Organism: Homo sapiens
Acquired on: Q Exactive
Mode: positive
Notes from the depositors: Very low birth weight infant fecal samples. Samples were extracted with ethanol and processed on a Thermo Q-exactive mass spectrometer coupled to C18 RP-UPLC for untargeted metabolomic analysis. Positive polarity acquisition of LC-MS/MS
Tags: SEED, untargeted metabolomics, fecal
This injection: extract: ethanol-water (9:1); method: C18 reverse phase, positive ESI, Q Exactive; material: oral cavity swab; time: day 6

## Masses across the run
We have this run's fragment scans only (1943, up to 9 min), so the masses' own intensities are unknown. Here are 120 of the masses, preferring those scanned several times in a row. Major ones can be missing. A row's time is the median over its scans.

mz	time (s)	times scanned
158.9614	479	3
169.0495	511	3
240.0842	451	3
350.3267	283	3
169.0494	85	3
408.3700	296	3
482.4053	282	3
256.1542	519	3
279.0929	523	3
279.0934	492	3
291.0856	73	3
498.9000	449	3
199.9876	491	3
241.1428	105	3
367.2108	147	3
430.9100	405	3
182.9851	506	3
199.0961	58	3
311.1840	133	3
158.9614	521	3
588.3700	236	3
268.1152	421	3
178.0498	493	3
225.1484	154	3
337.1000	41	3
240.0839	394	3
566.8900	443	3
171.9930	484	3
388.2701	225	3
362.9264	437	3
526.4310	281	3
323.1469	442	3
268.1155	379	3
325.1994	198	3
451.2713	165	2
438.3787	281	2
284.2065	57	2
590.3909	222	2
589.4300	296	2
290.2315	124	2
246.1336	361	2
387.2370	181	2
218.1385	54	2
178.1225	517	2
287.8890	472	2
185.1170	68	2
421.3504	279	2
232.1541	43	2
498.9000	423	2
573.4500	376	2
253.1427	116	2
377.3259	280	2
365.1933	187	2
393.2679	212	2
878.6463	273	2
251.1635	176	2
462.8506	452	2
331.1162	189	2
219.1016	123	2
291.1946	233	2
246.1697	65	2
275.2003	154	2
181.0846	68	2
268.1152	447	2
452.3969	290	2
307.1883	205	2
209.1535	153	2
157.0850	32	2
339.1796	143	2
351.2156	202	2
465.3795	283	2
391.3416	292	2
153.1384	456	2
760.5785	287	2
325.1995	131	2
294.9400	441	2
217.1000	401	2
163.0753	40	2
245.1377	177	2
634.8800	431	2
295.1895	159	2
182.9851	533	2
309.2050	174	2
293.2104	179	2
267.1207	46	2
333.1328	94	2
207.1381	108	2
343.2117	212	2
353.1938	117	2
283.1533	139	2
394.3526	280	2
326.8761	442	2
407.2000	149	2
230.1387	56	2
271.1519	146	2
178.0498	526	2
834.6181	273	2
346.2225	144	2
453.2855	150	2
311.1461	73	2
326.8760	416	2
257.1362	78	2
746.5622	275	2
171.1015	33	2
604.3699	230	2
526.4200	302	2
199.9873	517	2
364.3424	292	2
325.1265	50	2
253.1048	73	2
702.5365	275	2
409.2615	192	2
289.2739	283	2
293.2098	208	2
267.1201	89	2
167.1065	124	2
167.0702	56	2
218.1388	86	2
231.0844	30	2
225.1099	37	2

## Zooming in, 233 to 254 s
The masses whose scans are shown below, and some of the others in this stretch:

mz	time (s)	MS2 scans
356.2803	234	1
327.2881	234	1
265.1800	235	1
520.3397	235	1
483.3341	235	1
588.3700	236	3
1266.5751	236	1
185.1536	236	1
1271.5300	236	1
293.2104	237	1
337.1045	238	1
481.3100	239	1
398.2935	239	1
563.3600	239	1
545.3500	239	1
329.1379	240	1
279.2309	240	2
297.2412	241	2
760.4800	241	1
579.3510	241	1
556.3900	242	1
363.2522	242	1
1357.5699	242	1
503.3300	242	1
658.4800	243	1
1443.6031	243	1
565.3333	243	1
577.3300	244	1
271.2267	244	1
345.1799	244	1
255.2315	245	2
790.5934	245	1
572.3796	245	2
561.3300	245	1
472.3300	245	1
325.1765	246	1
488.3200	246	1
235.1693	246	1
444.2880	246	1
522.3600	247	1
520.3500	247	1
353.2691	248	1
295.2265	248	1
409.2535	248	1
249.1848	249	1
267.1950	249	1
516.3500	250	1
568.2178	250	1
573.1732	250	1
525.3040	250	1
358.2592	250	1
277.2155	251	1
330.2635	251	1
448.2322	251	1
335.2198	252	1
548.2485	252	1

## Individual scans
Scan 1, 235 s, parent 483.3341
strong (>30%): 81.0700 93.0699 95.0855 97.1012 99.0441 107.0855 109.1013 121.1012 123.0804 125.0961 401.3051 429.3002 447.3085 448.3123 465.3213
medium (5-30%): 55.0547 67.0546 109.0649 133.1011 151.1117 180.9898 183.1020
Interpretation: Ion formula probably C27H47O7+. This scan alone may not settle the call. (p = 0.80).
Fragment ions:
  m/z 55.0547 C4H7+
  m/z 67.0546 C5H7+
  m/z 81.0700 C6H9+
  m/z 93.0699 C7H9+
  m/z 95.0855 C7H11+
  m/z 97.1012 C7H13+
  m/z 99.0441 C5H7O2+
  m/z 107.0855 C8H11+
  m/z 109.0649 C7H9O+
  m/z 109.1013 C8H13+
  m/z 133.1011 C10H13+
  m/z 151.1117 C10H15O+
  m/z 183.1020 C10H15O3+
  m/z 401.3051 C26H41O3+
  m/z 429.3002 C27H41O4+ (3 H2O lost)
  m/z 447.3085 C27H43O5+ (2 H2O lost)
  m/z 465.3213 C27H45O6+ (H2O lost)

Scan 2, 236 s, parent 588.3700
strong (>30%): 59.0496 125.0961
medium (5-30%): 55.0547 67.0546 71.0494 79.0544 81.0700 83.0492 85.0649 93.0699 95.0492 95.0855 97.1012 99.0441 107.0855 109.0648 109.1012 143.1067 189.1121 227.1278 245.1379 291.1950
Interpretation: C30H54NO10+; most likely C30H50O10 as [M+NH4]+. No structure assigned. (p = 0.87).
Fragment ions:
  m/z 55.0547 C4H7+
  m/z 59.0496 C3H7O+
  m/z 67.0546 C5H7+
  m/z 71.0494 C4H7O+
  m/z 79.0544 C6H7+
  m/z 81.0700 C6H9+
  m/z 83.0492 C5H7O+
  m/z 85.0649 C5H9O+
  m/z 93.0699 C7H9+
  m/z 95.0492 C6H7O+
  m/z 95.0855 C7H11+
  m/z 97.1012 C7H13+
  m/z 99.0441 C5H7O2+
  m/z 107.0855 C8H11+
  m/z 109.0648 C7H9O+
  m/z 109.1012 C8H13+
  m/z 143.1067 C8H15O2+
  m/z 189.1121 C9H17O4+
  m/z 227.1278 C12H19O4+
  m/z 245.1379 C12H21O5+
  m/z 291.1950 C18H27O3+

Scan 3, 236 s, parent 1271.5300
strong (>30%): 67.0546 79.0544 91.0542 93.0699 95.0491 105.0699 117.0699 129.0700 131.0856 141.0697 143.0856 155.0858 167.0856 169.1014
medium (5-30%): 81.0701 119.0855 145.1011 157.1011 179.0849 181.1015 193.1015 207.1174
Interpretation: Low-mass fragments fit 169.1014 C13H13+, 157.1011 C12H13+, 155.0858 C12H11+, 145.1011 C11H13+, 143.0856 C11H11+, 141.0697 C11H9+, 131.0856 C10H11+, 129.0700 C10H9+, 119.0855 C9H11+, 117.0699 C9H9+, 105.0699 C8H9+, 93.0699 C7H9+, 91.0542 C7H7+, 81.0701 C6H9+, 79.0544 C6H7+, 67.0546 C5H7+.

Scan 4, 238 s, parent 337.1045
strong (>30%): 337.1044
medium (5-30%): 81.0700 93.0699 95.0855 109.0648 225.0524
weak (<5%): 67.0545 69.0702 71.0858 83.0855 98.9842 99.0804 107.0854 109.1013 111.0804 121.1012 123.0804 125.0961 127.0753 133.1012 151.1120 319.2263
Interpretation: C18H18NaO5+; most likely C18H18O5 as [M+Na]+. No structure assigned. This scan alone may not settle the call. (p = 0.84).
Fragment ions:
  m/z 67.0545 C5H7+
  m/z 69.0702 C5H9+
  m/z 71.0858 C5H11+
  m/z 81.0700 C6H9+
  m/z 83.0855 C6H11+
  m/z 93.0699 C7H9+
  m/z 95.0855 C7H11+
  m/z 99.0804 C6H11O+
  m/z 107.0854 C8H11+
  m/z 109.0648 C7H9O+
  m/z 109.1013 C8H13+
  m/z 111.0804 C7H11O+
  m/z 127.0753 C7H11O2+
  m/z 133.1012 C10H13+
  m/z 151.1120 C10H15O+
  m/z 225.0524 C12H10NaO3+
  m/z 337.1044 precursor

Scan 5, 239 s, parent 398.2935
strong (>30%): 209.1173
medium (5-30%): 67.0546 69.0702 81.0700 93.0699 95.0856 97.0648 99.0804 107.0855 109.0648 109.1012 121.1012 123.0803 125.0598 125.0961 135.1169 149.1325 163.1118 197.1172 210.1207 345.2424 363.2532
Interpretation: Low-mass fragments fit 149.1325 C11H17+, 135.1169 C10H15+, 109.1012 C8H13+, 107.0855 C8H11+, 95.0856 C7H11+, 93.0699 C7H9+, 81.0700 C6H9+, 69.0702 C5H9+, 67.0546 C5H7+.

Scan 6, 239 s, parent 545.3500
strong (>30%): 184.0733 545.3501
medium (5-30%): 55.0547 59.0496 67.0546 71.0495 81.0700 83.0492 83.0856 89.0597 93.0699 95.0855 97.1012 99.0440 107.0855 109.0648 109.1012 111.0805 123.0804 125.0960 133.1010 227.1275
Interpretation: Ranked ion formulas (unconfirmed): C29H53O7S+, score 0.21; C32H49O7+, score 0.09. Low-mass fragments fit 133.1010 C10H13+, 109.1012 C8H13+, 107.0855 C8H11+, 97.1012 C7H13+, 95.0855 C7H11+, 93.0699 C7H9+, 89.0597 C4H9O2+, 83.0856 C6H11+, 81.0700 C6H9+, 71.0495 C4H7O+, 67.0546 C5H7+, 59.0496 C3H7O+, 55.0547 C4H7+.

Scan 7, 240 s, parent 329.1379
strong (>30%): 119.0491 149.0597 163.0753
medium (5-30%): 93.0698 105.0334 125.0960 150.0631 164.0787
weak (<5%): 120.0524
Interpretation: Tentatively 2-(2-benzoyloxyethoxy)ethyl 4-methylbenzoate, Cc1ccc(C(=O)OCCOCCOC(=O)c2ccccc2)cc1 (C19H20O5, [M+H]+). (p = 0.61).
Fragment ions:
  m/z 93.0698 C7H9+
  m/z 105.0334 C7H5O+
  m/z 119.0491 C8H7O+
  m/z 149.0597 C9H9O2+
  m/z 163.0753 C10H11O2+
Possible structures for C19H20O5 [M+H]+ (probability):
  2-(2-benzoyloxyethoxy)ethyl 4-methylbenzoate, Cc1ccc(C(=O)OCCOCCOC(=O)c2ccccc2)cc1 (0.61)
  something else (0.39)

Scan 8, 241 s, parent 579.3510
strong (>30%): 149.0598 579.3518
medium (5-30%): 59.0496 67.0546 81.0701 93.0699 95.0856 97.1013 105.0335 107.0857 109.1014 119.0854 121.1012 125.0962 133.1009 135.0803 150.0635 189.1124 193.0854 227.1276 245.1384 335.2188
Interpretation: Ranked ion formulas (unconfirmed): C32H51O9+, score 0.43. Low-mass fragments fit 133.1009 C10H13+, 119.0854 C9H11+, 109.1014 C8H13+, 107.0857 C8H11+, 97.1013 C7H13+, 95.0856 C7H11+, 93.0699 C7H9+, 81.0701 C6H9+, 67.0546 C5H7+, 59.0496 C3H7O+.

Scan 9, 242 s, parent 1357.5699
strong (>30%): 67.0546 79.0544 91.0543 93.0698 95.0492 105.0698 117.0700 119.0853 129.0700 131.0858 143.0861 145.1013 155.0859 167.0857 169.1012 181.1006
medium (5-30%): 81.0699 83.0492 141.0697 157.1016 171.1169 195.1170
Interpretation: Low-mass fragments fit 171.1169 C13H15+, 169.1012 C13H13+, 157.1016 C12H13+, 155.0859 C12H11+, 145.1013 C11H13+, 143.0861 C11H11+, 141.0697 C11H9+, 131.0858 C10H11+, 129.0700 C10H9+, 119.0853 C9H11+, 117.0700 C9H9+, 105.0698 C8H9+, 93.0698 C7H9+, 91.0543 C7H7+, 81.0699 C6H9+, 79.0544 C6H7+, 67.0546 C5H7+.

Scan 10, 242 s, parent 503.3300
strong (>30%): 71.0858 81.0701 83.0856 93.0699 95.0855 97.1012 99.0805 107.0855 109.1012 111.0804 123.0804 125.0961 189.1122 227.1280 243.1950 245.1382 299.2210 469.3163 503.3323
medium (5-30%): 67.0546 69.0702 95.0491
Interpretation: Ion formula probably C25H47N2O8+. This ion alone may not settle the call. (p = 0.50).
Fragment ions:
  m/z 67.0546 C5H7+
  m/z 69.0702 C5H9+
  m/z 71.0858 C5H11+
  m/z 81.0701 C6H9+
  m/z 83.0856 C6H11+
  m/z 93.0699 C7H9+
  m/z 95.0491 C6H7O+
  m/z 95.0855 C7H11+
  m/z 97.1012 C7H13+
  m/z 99.0805 C6H11O+
  m/z 107.0855 C8H11+
  m/z 109.1012 C8H13+
  m/z 111.0804 C7H11O+
  m/z 189.1122 C9H17O4+
  m/z 227.1280 C12H19O4+
  m/z 243.1950 C14H27O3+
  m/z 245.1382 C12H21O5+
  m/z 299.2210 C17H31O4+
  m/z 503.3323 precursor

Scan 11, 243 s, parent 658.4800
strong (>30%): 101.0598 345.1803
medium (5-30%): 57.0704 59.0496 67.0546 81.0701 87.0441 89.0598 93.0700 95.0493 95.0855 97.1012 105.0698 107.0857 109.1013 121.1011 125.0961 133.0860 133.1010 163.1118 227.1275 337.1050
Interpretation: Ranked ion formulas (unconfirmed): C36H69NO7P+, score 0.52. The first would be C36H68NO7P as [M+H]+. If C36H69NO7P+: peaks explained: 345.1803 C17H30O5P+, 227.1275 C12H19O4+, 163.1118 C11H15O+, 133.1010 C10H13+, 109.1013 C8H13+, 107.0857 C8H11+, 105.0698 C8H9+, 101.0598 C5H9O2+, 97.1012 C7H13+, 95.0855 C7H11+, 95.0493 C6H7O+, 93.0700 C7H9+, 87.0441 C4H7O2+, 81.0701 C6H9+, 67.0546 C5H7+, 59.0496 C3H7O+, 57.0704 C4H9+.

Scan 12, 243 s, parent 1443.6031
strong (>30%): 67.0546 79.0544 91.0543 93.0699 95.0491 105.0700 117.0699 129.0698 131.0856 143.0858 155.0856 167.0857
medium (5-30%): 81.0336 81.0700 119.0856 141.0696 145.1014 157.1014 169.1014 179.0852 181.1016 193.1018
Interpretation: Low-mass fragments fit 169.1014 C13H13+, 157.1014 C12H13+, 155.0856 C12H11+, 145.1014 C11H13+, 143.0858 C11H11+, 141.0696 C11H9+, 131.0856 C10H11+, 129.0698 C10H9+, 119.0856 C9H11+, 117.0699 C9H9+, 105.0700 C8H9+, 93.0699 C7H9+, 91.0543 C7H7+, 81.0700 C6H9+, 79.0544 C6H7+, 67.0546 C5H7+.

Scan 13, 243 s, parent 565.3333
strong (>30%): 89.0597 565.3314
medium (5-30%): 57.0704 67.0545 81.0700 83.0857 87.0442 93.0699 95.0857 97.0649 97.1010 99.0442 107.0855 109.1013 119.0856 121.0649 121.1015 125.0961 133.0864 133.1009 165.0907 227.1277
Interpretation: Ion formula probably C29H50NaO9+. This ion alone may not settle the call. (p = 0.69).
Fragment ions:
  m/z 57.0704 C4H9+
  m/z 67.0545 C5H7+
  m/z 81.0700 C6H9+
  m/z 83.0857 C6H11+
  m/z 87.0442 C4H7O2+
  m/z 89.0597 C4H9O2+
  m/z 93.0699 C7H9+
  m/z 95.0857 C7H11+
  m/z 97.0649 C6H9O+
  m/z 97.1010 C7H13+
  m/z 99.0442 C5H7O2+
  m/z 107.0855 C8H11+
  m/z 109.1013 C8H13+
  m/z 119.0856 C9H11+
  m/z 121.0649 C8H9O+
  m/z 133.0864 C6H13O3+
  m/z 133.1009 C10H13+
  m/z 165.0907 C10H13O2+
  m/z 227.1277 C12H19O4+
  m/z 565.3314 precursor

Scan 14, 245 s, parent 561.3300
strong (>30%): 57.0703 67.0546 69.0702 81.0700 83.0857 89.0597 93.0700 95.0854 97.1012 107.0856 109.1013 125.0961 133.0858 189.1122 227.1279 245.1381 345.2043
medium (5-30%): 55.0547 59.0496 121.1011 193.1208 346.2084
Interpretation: Low-mass fragments fit 109.1013 C8H13+, 107.0856 C8H11+, 97.1012 C7H13+, 95.0854 C7H11+, 93.0700 C7H9+, 89.0597 C4H9O2+, 83.0857 C6H11+, 81.0700 C6H9+, 69.0702 C5H9+, 67.0546 C5H7+, 59.0496 C3H7O+, 57.0703 C4H9+, 55.0547 C4H7+.

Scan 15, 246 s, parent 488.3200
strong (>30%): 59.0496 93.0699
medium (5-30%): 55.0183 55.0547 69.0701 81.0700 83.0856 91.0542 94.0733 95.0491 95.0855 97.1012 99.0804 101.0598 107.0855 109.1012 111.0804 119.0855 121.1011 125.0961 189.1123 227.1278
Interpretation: Ranked ion formulas (unconfirmed): C25H46NO8+, score 0.24. Low-mass fragments fit 119.0855 C9H11+, 109.1012 C8H13+, 107.0855 C8H11+, 97.1012 C7H13+, 95.0855 C7H11+, 93.0699 C7H9+, 91.0542 C7H7+, 83.0856 C6H11+, 81.0700 C6H9+, 69.0701 C5H9+, 59.0496 C3H7O+, 55.0547 C4H7+, 55.0183 C3H3O+.

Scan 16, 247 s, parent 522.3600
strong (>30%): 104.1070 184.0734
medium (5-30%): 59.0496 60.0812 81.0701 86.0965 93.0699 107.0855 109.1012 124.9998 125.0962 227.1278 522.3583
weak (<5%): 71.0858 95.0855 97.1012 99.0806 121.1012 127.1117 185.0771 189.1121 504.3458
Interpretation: Ranked ion formulas (unconfirmed): C33H48NO4+, score 0.47. Low-mass fragments fit 109.1012 C8H13+, 107.0855 C8H11+, 104.1070 C5H14NO+, 93.0699 C7H9+, 86.0965 C5H12N+, 81.0701 C6H9+, 60.0812 C3H10N+, 59.0496 C3H7O+.

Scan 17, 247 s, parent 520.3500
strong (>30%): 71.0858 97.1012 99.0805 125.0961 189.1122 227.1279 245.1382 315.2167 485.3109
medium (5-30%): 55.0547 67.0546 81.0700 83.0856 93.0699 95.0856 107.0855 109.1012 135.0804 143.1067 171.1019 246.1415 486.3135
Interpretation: C26H50NO9+; most likely C26H46O9 as [M+NH4]+. No structure assigned. (p = 0.78).
Fragment ions:
  m/z 55.0547 C4H7+
  m/z 67.0546 C5H7+
  m/z 71.0858 C5H11+
  m/z 81.0700 C6H9+
  m/z 83.0856 C6H11+
  m/z 93.0699 C7H9+
  m/z 95.0856 C7H11+
  m/z 97.1012 C7H13+
  m/z 99.0805 C6H11O+
  m/z 107.0855 C8H11+
  m/z 109.1012 C8H13+
  m/z 143.1067 C8H15O2+
  m/z 171.1019 C9H15O3+
  m/z 189.1122 C9H17O4+
  m/z 227.1279 C12H19O4+
  m/z 245.1382 C12H21O5+
  m/z 315.2167 C17H31O5+
  m/z 485.3109 C26H45O8+ (H2O + NH3 lost)

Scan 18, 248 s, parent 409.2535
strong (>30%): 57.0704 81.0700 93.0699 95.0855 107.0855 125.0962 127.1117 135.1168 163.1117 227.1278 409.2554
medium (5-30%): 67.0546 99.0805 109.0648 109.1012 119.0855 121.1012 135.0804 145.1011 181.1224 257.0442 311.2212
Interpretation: Low-mass fragments fit 145.1011 C11H13+, 135.1168 C10H15+, 119.0855 C9H11+, 109.1012 C8H13+, 107.0855 C8H11+, 95.0855 C7H11+, 93.0699 C7H9+, 81.0700 C6H9+, 67.0546 C5H7+, 57.0704 C4H9+.

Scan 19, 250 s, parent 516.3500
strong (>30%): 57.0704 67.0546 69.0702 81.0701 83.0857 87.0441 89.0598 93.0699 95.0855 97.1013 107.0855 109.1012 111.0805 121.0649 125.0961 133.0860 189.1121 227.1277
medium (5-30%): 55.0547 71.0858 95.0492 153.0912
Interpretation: Ion formula probably C27H50NO8+. This ion alone may not settle the call. (p = 0.72).
Fragment ions:
  m/z 55.0547 C4H7+
  m/z 57.0704 C4H9+
  m/z 67.0546 C5H7+
  m/z 69.0702 C5H9+
  m/z 71.0858 C5H11+
  m/z 81.0701 C6H9+
  m/z 83.0857 C6H11+
  m/z 87.0441 C4H7O2+
  m/z 93.0699 C7H9+
  m/z 95.0492 C6H7O+
  m/z 95.0855 C7H11+
  m/z 97.1013 C7H13+
  m/z 107.0855 C8H11+
  m/z 109.1012 C8H13+
  m/z 111.0805 C7H11O+
  m/z 121.0649 C8H9O+
  m/z 153.0912 C9H13O2+
  m/z 189.1121 C9H17O4+
  m/z 227.1277 C12H19O4+

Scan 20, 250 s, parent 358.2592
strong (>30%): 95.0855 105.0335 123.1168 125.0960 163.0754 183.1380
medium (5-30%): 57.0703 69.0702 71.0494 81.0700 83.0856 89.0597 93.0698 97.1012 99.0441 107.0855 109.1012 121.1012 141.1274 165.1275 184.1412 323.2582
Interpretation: Ion formula probably C19H36NO5+. (p = 0.85).
Fragment ions:
  m/z 57.0703 C4H9+
  m/z 69.0702 C5H9+
  m/z 71.0494 C4H7O+
  m/z 81.0700 C6H9+
  m/z 83.0856 C6H11+
  m/z 93.0698 C7H9+
  m/z 95.0855 C7H11+
  m/z 97.1012 C7H13+
  m/z 99.0441 C5H7O2+
  m/z 105.0335 C7H5O+
  m/z 107.0855 C8H11+
  m/z 109.1012 C8H13+
  m/z 123.1168 C9H15+
  m/z 141.1274 C9H17O+
  m/z 163.0754 C10H11O2+
  m/z 165.1275 C11H17O+
  m/z 183.1380 C11H19O2+

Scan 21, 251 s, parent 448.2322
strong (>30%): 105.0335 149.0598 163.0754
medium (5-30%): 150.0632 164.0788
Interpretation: C24H34NO7+; most likely C24H30O7 as [M+NH4]+. No structure assigned. (p = 0.79).
Fragment ions:
  m/z 105.0335 C7H5O+
  m/z 149.0598 C9H9O2+
  m/z 163.0754 C10H11O2+

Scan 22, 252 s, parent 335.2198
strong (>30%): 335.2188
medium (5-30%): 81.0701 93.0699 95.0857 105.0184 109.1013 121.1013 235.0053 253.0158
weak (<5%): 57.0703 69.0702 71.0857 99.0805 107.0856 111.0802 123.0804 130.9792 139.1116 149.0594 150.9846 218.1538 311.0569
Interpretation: Low-mass fragments fit 109.1013 C8H13+, 107.0856 C8H11+, 105.0184 C3H5O4+, 95.0857 C7H11+, 93.0699 C7H9+, 81.0701 C6H9+, 71.0857 C5H11+, 69.0702 C5H9+, 57.0703 C4H9+.

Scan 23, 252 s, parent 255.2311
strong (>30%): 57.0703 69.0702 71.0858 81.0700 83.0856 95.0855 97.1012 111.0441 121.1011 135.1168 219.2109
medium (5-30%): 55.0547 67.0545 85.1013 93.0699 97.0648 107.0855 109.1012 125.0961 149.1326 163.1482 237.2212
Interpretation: Ion formula C16H31O2+; adduct and structure open. (p = 1.00). Likely class: Fatty Acyls.
Fragment ions:
  m/z 55.0547 C4H7+
  m/z 57.0703 C4H9+
  m/z 67.0545 C5H7+
  m/z 69.0702 C5H9+
  m/z 71.0858 C5H11+
  m/z 81.0700 C6H9+
  m/z 83.0856 C6H11+
  m/z 85.1013 C6H13+
  m/z 93.0699 C7H9+
  m/z 95.0855 C7H11+
  m/z 97.0648 C6H9O+
  m/z 97.1012 C7H13+
  m/z 107.0855 C8H11+
  m/z 109.1012 C8H13+
  m/z 135.1168 C10H15+
  m/z 219.2109 C16H27+ (2 H2O lost)
  m/z 237.2212 C16H29O+ (H2O lost)

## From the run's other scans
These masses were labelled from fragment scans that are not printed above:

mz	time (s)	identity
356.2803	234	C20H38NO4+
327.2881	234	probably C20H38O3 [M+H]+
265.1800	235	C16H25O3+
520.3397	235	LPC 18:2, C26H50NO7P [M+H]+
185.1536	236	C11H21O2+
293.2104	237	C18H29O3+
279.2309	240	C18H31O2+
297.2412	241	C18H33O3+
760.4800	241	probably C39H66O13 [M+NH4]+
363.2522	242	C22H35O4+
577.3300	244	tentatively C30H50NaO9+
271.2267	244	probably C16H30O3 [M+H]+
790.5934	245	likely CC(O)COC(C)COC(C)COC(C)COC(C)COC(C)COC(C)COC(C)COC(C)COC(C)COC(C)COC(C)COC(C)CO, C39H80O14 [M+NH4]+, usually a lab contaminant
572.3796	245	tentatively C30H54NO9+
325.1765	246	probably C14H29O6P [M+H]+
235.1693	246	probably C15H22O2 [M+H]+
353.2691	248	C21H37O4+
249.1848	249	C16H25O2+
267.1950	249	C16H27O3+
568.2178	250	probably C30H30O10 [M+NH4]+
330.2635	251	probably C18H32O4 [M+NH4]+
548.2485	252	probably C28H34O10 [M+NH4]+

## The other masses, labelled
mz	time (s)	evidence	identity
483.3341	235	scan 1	tentatively C27H47O7+
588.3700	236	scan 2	probably C30H50O10 [M+NH4]+
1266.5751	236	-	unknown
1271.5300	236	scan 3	unknown
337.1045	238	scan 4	probably C18H18O5 [M+Na]+
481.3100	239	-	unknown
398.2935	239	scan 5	unknown
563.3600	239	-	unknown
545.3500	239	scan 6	unknown
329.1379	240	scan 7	tentatively 2-(2-benzoyloxyethoxy)ethyl 4-methylbenzoate, C19H20O5 [M+H]+, usually a lab contaminant
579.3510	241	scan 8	unknown
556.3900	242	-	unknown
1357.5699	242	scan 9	unknown
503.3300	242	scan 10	tentatively C25H47N2O8+
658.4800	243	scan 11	unknown
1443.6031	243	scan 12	unknown
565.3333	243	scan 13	tentatively C29H50NaO9+
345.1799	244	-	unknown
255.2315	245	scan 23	C16H31O2+
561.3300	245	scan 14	unknown
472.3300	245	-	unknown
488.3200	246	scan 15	unknown
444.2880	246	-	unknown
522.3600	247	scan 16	unknown
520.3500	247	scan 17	probably C26H46O9 [M+NH4]+
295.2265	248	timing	probably [M+H-H2O]+ of the molecule that gives 330.2635 (C18H32O4)
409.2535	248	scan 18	unknown
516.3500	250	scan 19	tentatively C27H50NO8+
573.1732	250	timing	probably [M+Na]+ of the molecule that gives 568.2178 (C30H30O10)
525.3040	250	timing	probably [M+Na]+ of the molecule that gives 520.3500 (C26H46O9)
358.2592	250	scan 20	tentatively C19H36NO5+
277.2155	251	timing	probably [M+H-2H2O]+ of the molecule that gives 330.2635 (C18H32O4)
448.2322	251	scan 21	probably C24H30O7 [M+NH4]+
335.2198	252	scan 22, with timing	probably [M+Na]+ of the molecule that gives 330.2635 (C18H32O4)

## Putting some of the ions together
- At 247 s, 2 masses probably come from one molecule, C26H46O9: 520.3500 [M+NH4]+ and 525.3040 [M+Na]+.
- At 250 s, 2 masses probably come from one molecule, C30H30O10: 568.2178 [M+NH4]+ and 573.1732 [M+Na]+.
- At 251 s, 4 masses probably come from one molecule, C18H32O4: 330.2635 [M+NH4]+, 335.2198 [M+Na]+, 295.2265 [M+H-H2O]+ and 277.2155 [M+H-2H2O]+.